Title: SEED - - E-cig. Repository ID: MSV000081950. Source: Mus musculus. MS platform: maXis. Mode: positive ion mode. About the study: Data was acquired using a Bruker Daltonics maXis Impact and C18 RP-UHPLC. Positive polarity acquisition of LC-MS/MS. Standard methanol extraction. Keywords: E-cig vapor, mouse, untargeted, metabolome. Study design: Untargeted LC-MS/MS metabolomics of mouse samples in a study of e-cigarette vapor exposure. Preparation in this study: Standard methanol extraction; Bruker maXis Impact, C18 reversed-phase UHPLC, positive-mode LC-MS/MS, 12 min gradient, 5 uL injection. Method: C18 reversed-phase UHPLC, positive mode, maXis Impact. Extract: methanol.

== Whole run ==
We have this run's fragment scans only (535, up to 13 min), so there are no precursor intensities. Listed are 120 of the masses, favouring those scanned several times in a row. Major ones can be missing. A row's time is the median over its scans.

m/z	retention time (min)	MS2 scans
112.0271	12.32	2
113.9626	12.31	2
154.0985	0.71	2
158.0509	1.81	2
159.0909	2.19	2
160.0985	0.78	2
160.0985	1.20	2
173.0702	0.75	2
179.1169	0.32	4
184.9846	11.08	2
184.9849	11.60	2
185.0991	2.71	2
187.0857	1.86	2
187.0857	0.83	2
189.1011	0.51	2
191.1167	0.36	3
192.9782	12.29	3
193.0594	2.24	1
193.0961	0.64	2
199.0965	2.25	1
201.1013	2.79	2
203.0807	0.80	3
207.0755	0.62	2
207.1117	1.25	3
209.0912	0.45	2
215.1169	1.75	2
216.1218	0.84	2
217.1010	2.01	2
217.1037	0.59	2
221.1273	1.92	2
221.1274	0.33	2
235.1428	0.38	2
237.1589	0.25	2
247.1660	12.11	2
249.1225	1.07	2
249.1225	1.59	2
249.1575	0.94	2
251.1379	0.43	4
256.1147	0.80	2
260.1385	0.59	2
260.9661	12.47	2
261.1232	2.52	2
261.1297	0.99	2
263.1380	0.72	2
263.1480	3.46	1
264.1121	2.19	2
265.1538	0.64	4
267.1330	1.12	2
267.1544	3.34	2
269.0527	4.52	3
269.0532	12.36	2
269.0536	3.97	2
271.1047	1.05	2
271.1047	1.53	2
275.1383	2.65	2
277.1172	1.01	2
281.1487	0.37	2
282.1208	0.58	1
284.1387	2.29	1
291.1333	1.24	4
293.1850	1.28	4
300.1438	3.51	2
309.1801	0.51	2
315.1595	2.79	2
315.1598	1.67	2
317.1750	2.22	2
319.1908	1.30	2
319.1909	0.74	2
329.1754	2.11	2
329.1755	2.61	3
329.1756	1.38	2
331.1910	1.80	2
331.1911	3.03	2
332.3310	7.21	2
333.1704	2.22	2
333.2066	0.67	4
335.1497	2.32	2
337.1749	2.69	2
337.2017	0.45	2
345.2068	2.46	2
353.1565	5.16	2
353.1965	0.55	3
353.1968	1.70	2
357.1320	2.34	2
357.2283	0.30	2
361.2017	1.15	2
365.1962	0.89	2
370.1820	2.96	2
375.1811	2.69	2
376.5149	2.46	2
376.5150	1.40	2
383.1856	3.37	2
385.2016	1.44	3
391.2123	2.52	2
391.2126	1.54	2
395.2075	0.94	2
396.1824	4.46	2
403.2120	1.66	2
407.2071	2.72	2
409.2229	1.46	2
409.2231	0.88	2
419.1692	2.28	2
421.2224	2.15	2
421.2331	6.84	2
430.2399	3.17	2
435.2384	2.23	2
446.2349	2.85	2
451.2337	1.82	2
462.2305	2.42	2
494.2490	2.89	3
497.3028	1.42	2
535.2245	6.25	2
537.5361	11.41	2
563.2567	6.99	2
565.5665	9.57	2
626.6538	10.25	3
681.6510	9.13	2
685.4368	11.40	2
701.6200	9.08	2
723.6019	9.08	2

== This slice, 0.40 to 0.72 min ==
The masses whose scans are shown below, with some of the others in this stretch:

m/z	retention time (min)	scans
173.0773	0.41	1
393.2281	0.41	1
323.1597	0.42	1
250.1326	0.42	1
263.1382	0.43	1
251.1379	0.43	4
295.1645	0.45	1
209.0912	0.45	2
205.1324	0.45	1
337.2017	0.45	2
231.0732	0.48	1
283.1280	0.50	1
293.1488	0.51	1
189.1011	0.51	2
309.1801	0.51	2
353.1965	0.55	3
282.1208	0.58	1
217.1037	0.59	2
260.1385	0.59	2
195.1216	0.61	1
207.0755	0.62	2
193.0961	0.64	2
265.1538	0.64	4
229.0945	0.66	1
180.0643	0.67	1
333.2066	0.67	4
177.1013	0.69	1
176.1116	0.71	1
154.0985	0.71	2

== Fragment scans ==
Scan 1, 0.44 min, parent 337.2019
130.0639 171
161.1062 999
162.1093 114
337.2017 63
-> Tentative formulas, best first: C19H30ClN2O+, score 0.32. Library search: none.

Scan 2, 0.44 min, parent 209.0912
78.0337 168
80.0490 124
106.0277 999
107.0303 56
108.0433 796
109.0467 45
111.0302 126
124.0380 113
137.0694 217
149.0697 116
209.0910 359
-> Likely 3-[methyl(pyridine-3-carbonyl)amino]propanoic acid, CN(CCC(=O)O)C(=O)c1cccnc1 (C10H12N2O3, [M+H]+). Estimated probability 0.74.
Structure candidates for C10H12N2O3 [M+H]+, most likely first:
- 3-[methyl(pyridine-3-carbonyl)amino]propanoic acid, CN(CCC(=O)O)C(=O)c1cccnc1, p=0.74
- other, p=0.26
Annotated peaks:
- m/z 209.0910 C10H13N2O3+ precursor
- m/z 149.0697 C8H9N2O+ (loss of C2H4O2)
- m/z 137.0694 C7H9N2O+ (loss of C3H4O2)
- m/z 124.0380 C6H6NO2+ (loss of C4H7NO)
- m/z 111.0302 C5H5NO2+•
- m/z 108.0433 C6H6NO+ (loss of C4H7NO2)
- m/z 106.0277 C6H4NO+ (loss of C4H9NO2)
- m/z 80.0490 C5H6N+ (loss of C5H7NO3)
- m/z 78.0337 C5H4N+ (loss of C5H9NO3)

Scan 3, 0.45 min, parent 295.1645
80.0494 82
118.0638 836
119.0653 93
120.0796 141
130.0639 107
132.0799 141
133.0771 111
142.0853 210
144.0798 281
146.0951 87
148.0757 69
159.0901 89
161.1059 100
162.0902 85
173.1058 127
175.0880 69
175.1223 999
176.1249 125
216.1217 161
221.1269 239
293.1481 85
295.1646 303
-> Fragments with one fitting formula: 146.0951 C10H12N+, 142.0853 C7H12NO2+, 120.0796 C8H10N+, 118.0638 C8H8N+, 80.0494 C5H6N+. Tentative formulas, best first: C15H23N2O4+, score 0.10. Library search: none.

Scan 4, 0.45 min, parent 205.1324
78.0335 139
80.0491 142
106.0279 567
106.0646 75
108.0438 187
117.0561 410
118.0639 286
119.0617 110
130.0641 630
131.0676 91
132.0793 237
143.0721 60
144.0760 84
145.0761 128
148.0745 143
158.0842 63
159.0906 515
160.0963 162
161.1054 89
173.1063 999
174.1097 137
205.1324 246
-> Best ion formula, uncertain: C12H17N2O+. Estimated probability 0.80.
Annotated peaks:
- m/z 205.1324 C12H17N2O+ precursor
- m/z 148.0745 C9H10NO+ (loss of C3H7N)
- m/z 118.0639 C8H8N+ (loss of C4H9NO)
- m/z 117.0561 C8H7N+•
- m/z 108.0438 C6H6NO+ (loss of C6H11N)
- m/z 106.0646 C7H8N+ (loss of C5H9NO)
- m/z 106.0279 C6H4NO+ (loss of C6H13N)
- m/z 80.0491 C5H6N+ (loss of C7H11NO)
- m/z 78.0335 C5H4N+ (loss of C7H13NO)

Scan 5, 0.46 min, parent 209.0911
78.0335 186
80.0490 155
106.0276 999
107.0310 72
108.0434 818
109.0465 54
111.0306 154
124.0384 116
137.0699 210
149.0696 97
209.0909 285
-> Likely 3-[methyl(pyridine-3-carbonyl)amino]propanoic acid, CN(CCC(=O)O)C(=O)c1cccnc1 (C10H12N2O3, [M+H]+). Estimated probability 0.74. Class: Pyridines and derivatives.
Structure candidates for C10H12N2O3 [M+H]+, most likely first:
- 3-[methyl(pyridine-3-carbonyl)amino]propanoic acid, CN(CCC(=O)O)C(=O)c1cccnc1, p=0.74
- other, p=0.26
Annotated peaks:
- m/z 209.0909 C10H13N2O3+ precursor
- m/z 149.0696 C8H9N2O+ (loss of C2H4O2)
- m/z 137.0699 C7H9N2O+ (loss of C3H4O2)
- m/z 124.0384 C6H6NO2+ (loss of C4H7NO)
- m/z 111.0306 C5H5NO2+•
- m/z 108.0434 C6H6NO+ (loss of C4H7NO2)
- m/z 106.0276 C6H4NO+ (loss of C4H9NO2)
- m/z 80.0490 C5H6N+ (loss of C5H7NO3)
- m/z 78.0335 C5H4N+ (loss of C5H9NO3)

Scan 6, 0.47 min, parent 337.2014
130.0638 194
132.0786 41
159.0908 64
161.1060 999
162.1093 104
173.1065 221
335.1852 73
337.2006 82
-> No formula scored well. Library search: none.

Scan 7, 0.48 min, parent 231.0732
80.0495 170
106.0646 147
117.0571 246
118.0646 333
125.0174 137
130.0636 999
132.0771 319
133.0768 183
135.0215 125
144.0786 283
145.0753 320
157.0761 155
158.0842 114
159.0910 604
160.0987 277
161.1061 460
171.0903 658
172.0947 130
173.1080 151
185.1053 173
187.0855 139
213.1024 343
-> Comes out with scan 2, and the two masses fit one molecule, C10H12N2O3, as [M+H]+ there and [M+Na]+ here. So this ion is probably C10H12N2NaO3+.

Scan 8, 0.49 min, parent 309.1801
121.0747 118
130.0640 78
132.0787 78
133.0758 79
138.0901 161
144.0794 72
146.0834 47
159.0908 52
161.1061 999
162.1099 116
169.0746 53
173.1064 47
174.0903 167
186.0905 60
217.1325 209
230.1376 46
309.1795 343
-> Fragments with one fitting formula: 138.0901 C8H12NO+, 121.0747 C7H9N2+. No formula scored well. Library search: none.

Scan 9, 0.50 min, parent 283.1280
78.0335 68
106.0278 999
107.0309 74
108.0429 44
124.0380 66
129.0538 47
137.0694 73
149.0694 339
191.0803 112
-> Fragments with one fitting formula: 78.0335 C5H4N+. Tentative formulas, best first: C13H19N2O5+, score 0.09. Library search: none.

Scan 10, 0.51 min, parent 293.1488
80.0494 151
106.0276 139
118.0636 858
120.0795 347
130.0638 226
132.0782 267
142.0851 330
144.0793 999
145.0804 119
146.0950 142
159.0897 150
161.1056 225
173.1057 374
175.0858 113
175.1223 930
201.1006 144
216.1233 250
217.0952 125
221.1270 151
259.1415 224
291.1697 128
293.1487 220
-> Fragments with one fitting formula: 146.0950 C10H12N+, 142.0851 C7H12NO2+, 120.0795 C8H10N+, 118.0636 C8H8N+, 80.0494 C5H6N+. Often a marker: 120.0795 (phenylalanine immonium); isomers are possible. Tentative formulas, best first: C15H21N2O4+, score 0.10. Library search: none.

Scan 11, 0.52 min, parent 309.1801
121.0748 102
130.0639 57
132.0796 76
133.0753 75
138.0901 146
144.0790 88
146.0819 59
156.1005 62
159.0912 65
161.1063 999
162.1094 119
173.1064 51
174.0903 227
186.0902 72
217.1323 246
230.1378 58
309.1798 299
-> Fragments with one fitting formula: 156.1005 C8H14NO2+, 138.0901 C8H12NO+, 133.0753 C8H9N2+, 121.0748 C7H9N2+. No formula scored well. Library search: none.

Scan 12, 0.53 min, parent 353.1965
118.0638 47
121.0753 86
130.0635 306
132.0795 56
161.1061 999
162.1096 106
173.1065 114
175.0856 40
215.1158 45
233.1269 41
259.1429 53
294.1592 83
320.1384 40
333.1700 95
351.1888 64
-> Fragments with one fitting formula: 121.0753 C7H9N2+. No formula scored well. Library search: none.

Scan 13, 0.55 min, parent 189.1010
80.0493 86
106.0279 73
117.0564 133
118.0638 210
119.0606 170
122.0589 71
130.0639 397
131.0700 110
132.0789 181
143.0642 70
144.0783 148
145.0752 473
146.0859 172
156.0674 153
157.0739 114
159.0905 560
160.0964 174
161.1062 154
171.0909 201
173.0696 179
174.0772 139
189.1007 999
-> Ion C11H13N2O+, likely [M+H]+ of C11H12N2O; structure open. Estimated probability 0.76.
Structure candidates for C11H12N2O [M+H]+, most likely first:
- Antipyrine, Cc1cc(=O)n(-c2ccccc2)n1C, p=0.11
- other, p=0.89
Annotated peaks:
- m/z 189.1007 C11H13N2O+ precursor
- m/z 174.0772 C10H10N2O+•
- m/z 173.0696 C10H9N2O+ (loss of CH4)
- m/z 157.0739 C10H9N2+ (loss of CH4O)
- m/z 156.0674 C10H8N2+•
- m/z 145.0752 C9H9N2+ (loss of C2H4O)
- m/z 122.0589 C7H8NO+ (loss of C4H5N)
- m/z 118.0638 C8H8N+ (loss of C3H5NO)
- m/z 117.0564 C8H7N+•
- m/z 106.0279 C6H4NO+ (loss of C5H9N)
- m/z 80.0493 C5H6N+ (loss of C6H7NO)

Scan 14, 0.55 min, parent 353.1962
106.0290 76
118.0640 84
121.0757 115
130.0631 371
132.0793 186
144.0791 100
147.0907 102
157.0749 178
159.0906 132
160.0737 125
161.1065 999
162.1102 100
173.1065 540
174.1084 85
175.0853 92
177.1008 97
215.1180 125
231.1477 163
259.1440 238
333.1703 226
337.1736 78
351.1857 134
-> Fragments with one fitting formula: 157.0749 C10H9N2+, 147.0907 C9H11N2+, 121.0757 C7H9N2+, 118.0640 C8H8N+. No formula scored well. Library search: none.

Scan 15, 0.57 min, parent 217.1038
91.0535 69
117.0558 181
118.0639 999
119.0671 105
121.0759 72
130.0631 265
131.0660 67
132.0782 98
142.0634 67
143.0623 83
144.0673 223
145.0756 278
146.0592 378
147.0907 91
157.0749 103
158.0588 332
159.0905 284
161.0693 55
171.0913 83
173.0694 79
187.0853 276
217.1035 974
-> Fragments with one fitting formula: 147.0907 C9H11N2+, 118.0639 C8H8N+, 91.0535 C7H7+. No formula scored well. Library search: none.

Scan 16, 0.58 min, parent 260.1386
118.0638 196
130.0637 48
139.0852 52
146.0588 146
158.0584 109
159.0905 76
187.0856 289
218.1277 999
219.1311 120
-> Neutral losses: C2H2O to 218.1277. Fragments with one fitting formula: 118.0638 C8H8N+. Tentative formulas, best first: C14H18N3O2+, score 0.10. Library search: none.

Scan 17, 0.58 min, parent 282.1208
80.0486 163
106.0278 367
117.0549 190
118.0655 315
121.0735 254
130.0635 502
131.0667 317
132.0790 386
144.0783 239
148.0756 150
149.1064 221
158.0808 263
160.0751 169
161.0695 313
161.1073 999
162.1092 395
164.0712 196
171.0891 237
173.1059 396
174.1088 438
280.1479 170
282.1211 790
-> Best ion formula, uncertain: C16H16N3O2+.

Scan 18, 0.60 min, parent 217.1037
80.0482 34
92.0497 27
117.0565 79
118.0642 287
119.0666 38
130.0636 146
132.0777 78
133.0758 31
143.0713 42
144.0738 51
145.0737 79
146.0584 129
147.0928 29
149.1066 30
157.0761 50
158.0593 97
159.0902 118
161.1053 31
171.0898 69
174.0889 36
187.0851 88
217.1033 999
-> Fragments with one fitting formula: 149.1066 C9H13N2+, 118.0642 C8H8N+, 80.0482 C5H6N+. No formula scored well. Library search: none.

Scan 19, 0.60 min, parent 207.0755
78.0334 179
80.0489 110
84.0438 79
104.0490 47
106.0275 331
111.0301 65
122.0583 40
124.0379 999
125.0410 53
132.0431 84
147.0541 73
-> Ion C10H11N2O3+, likely [M+H]+ of C10H10N2O3; structure open. Estimated probability 0.82.
Annotated peaks:
- m/z 147.0541 C8H7N2O+ (loss of C2H4O2)
- m/z 132.0431 C8H6NO+ (loss of C2H5NO2)
- m/z 124.0379 C6H6NO2+ (loss of C4H5NO)
- m/z 122.0583 C7H8NO+ (loss of C3H3NO2)
- m/z 106.0275 C6H4NO+ (loss of C4H7NO2)
- m/z 104.0490 C7H6N+ (loss of C3H5NO3)
- m/z 84.0438 C4H6NO+ (loss of C6H5NO2)
- m/z 80.0489 C5H6N+ (loss of C5H5NO3)
- m/z 78.0334 C5H4N+ (loss of C5H7NO3)

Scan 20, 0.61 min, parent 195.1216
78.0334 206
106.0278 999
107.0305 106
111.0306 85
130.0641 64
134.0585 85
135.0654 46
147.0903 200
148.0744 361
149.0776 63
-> Fragments with one fitting formula: 147.0903 C9H11N2+. No formula scored well. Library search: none.

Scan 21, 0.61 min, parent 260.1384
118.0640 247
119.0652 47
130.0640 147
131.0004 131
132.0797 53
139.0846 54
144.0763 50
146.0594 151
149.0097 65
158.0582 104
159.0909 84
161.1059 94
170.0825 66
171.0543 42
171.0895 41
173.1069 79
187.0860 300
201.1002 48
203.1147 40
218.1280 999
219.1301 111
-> Neutral losses: C2H2O to 218.1280. Fragments with one fitting formula: 118.0640 C8H8N+. Tentative formulas, best first: C12H23NO3P+, score 0.09. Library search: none.

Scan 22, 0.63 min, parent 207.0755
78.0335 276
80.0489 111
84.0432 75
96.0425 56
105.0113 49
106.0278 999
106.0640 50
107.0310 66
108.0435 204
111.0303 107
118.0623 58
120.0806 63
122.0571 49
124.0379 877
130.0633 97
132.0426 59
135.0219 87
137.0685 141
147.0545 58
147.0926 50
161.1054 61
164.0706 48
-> Ion C10H11N2O3+, likely [M+H]+ of C10H10N2O3; structure open. Estimated probability 0.82.
Annotated peaks:
- m/z 147.0545 C8H7N2O+ (loss of C2H4O2)
- m/z 132.0426 C8H6NO+ (loss of C2H5NO2)
- m/z 124.0379 C6H6NO2+ (loss of C4H5NO)
- m/z 120.0806 C8H10N+ (loss of C2HNO3)
- m/z 111.0303 C5H5NO2+•
- m/z 108.0435 C6H6NO+ (loss of C4H5NO2)
- m/z 106.0640 C7H8N+ (loss of C3H3NO3)
- m/z 106.0278 C6H4NO+ (loss of C4H7NO2)
- m/z 84.0432 C4H6NO+ (loss of C6H5NO2)
- m/z 80.0489 C5H6N+ (loss of C5H5NO3)
- m/z 78.0335 C5H4N+ (loss of C5H7NO3)

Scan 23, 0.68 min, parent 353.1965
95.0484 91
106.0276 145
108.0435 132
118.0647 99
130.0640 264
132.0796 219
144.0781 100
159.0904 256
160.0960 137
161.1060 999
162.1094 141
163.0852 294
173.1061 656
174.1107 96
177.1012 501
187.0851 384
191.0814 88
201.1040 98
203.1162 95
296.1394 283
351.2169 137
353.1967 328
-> Best ion formula, uncertain: C20H25N4O2+. This ion alone may not settle the call. Estimated probability 0.56.
Annotated peaks:
- m/z 353.1967 C20H25N4O2+ precursor
- m/z 203.1162 C12H15N2O+ (loss of C8H10N2O)
- m/z 187.0851 C11H11N2O+ (loss of C9H14N2O)
- m/z 177.1012 C10H13N2O+ (loss of C10H12N2O)
- m/z 163.0852 C9H11N2O+ (loss of C11H14N2O)
- m/z 118.0647 C8H8N+
- m/z 108.0435 C6H6NO+
- m/z 106.0276 C6H4NO+
- m/z 95.0484 C6H7O+

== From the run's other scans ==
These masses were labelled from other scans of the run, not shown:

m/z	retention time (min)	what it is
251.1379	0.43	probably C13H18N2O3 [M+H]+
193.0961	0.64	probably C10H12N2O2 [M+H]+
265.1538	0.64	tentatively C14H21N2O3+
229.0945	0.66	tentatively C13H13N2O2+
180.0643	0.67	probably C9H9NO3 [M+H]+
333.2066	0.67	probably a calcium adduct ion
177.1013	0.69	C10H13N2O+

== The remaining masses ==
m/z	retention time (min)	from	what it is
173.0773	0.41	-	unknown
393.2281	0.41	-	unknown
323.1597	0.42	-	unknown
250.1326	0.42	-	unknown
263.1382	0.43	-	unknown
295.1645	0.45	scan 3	unknown
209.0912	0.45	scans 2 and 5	likely 3-[methyl(pyridine-3-carbonyl)amino]propanoic acid, C10H12N2O3 [M+H]+
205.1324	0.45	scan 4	tentatively C12H17N2O+
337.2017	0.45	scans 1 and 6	unknown
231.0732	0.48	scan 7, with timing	probably [M+Na]+ of the molecule that gives 209.0912 (C10H12N2O3)
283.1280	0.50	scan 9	unknown
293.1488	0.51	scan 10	unknown
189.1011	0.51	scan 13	probably C11H12N2O [M+H]+
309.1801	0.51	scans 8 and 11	unknown
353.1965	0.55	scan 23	tentatively C20H25N4O2+
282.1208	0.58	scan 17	tentatively C16H16N3O2+
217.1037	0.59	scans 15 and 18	unknown
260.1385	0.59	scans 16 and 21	unknown
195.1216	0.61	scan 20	unknown
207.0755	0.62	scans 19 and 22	probably C10H10N2O3 [M+H]+
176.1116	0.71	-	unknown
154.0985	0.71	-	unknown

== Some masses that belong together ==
- At 0.45 min, 2 masses probably come from one molecule, likely 3-[methyl(pyridine-3-carbonyl)amino]propanoic acid (C10H12N2O3): 209.0912 [M+H]+ and 231.0732 [M+Na]+.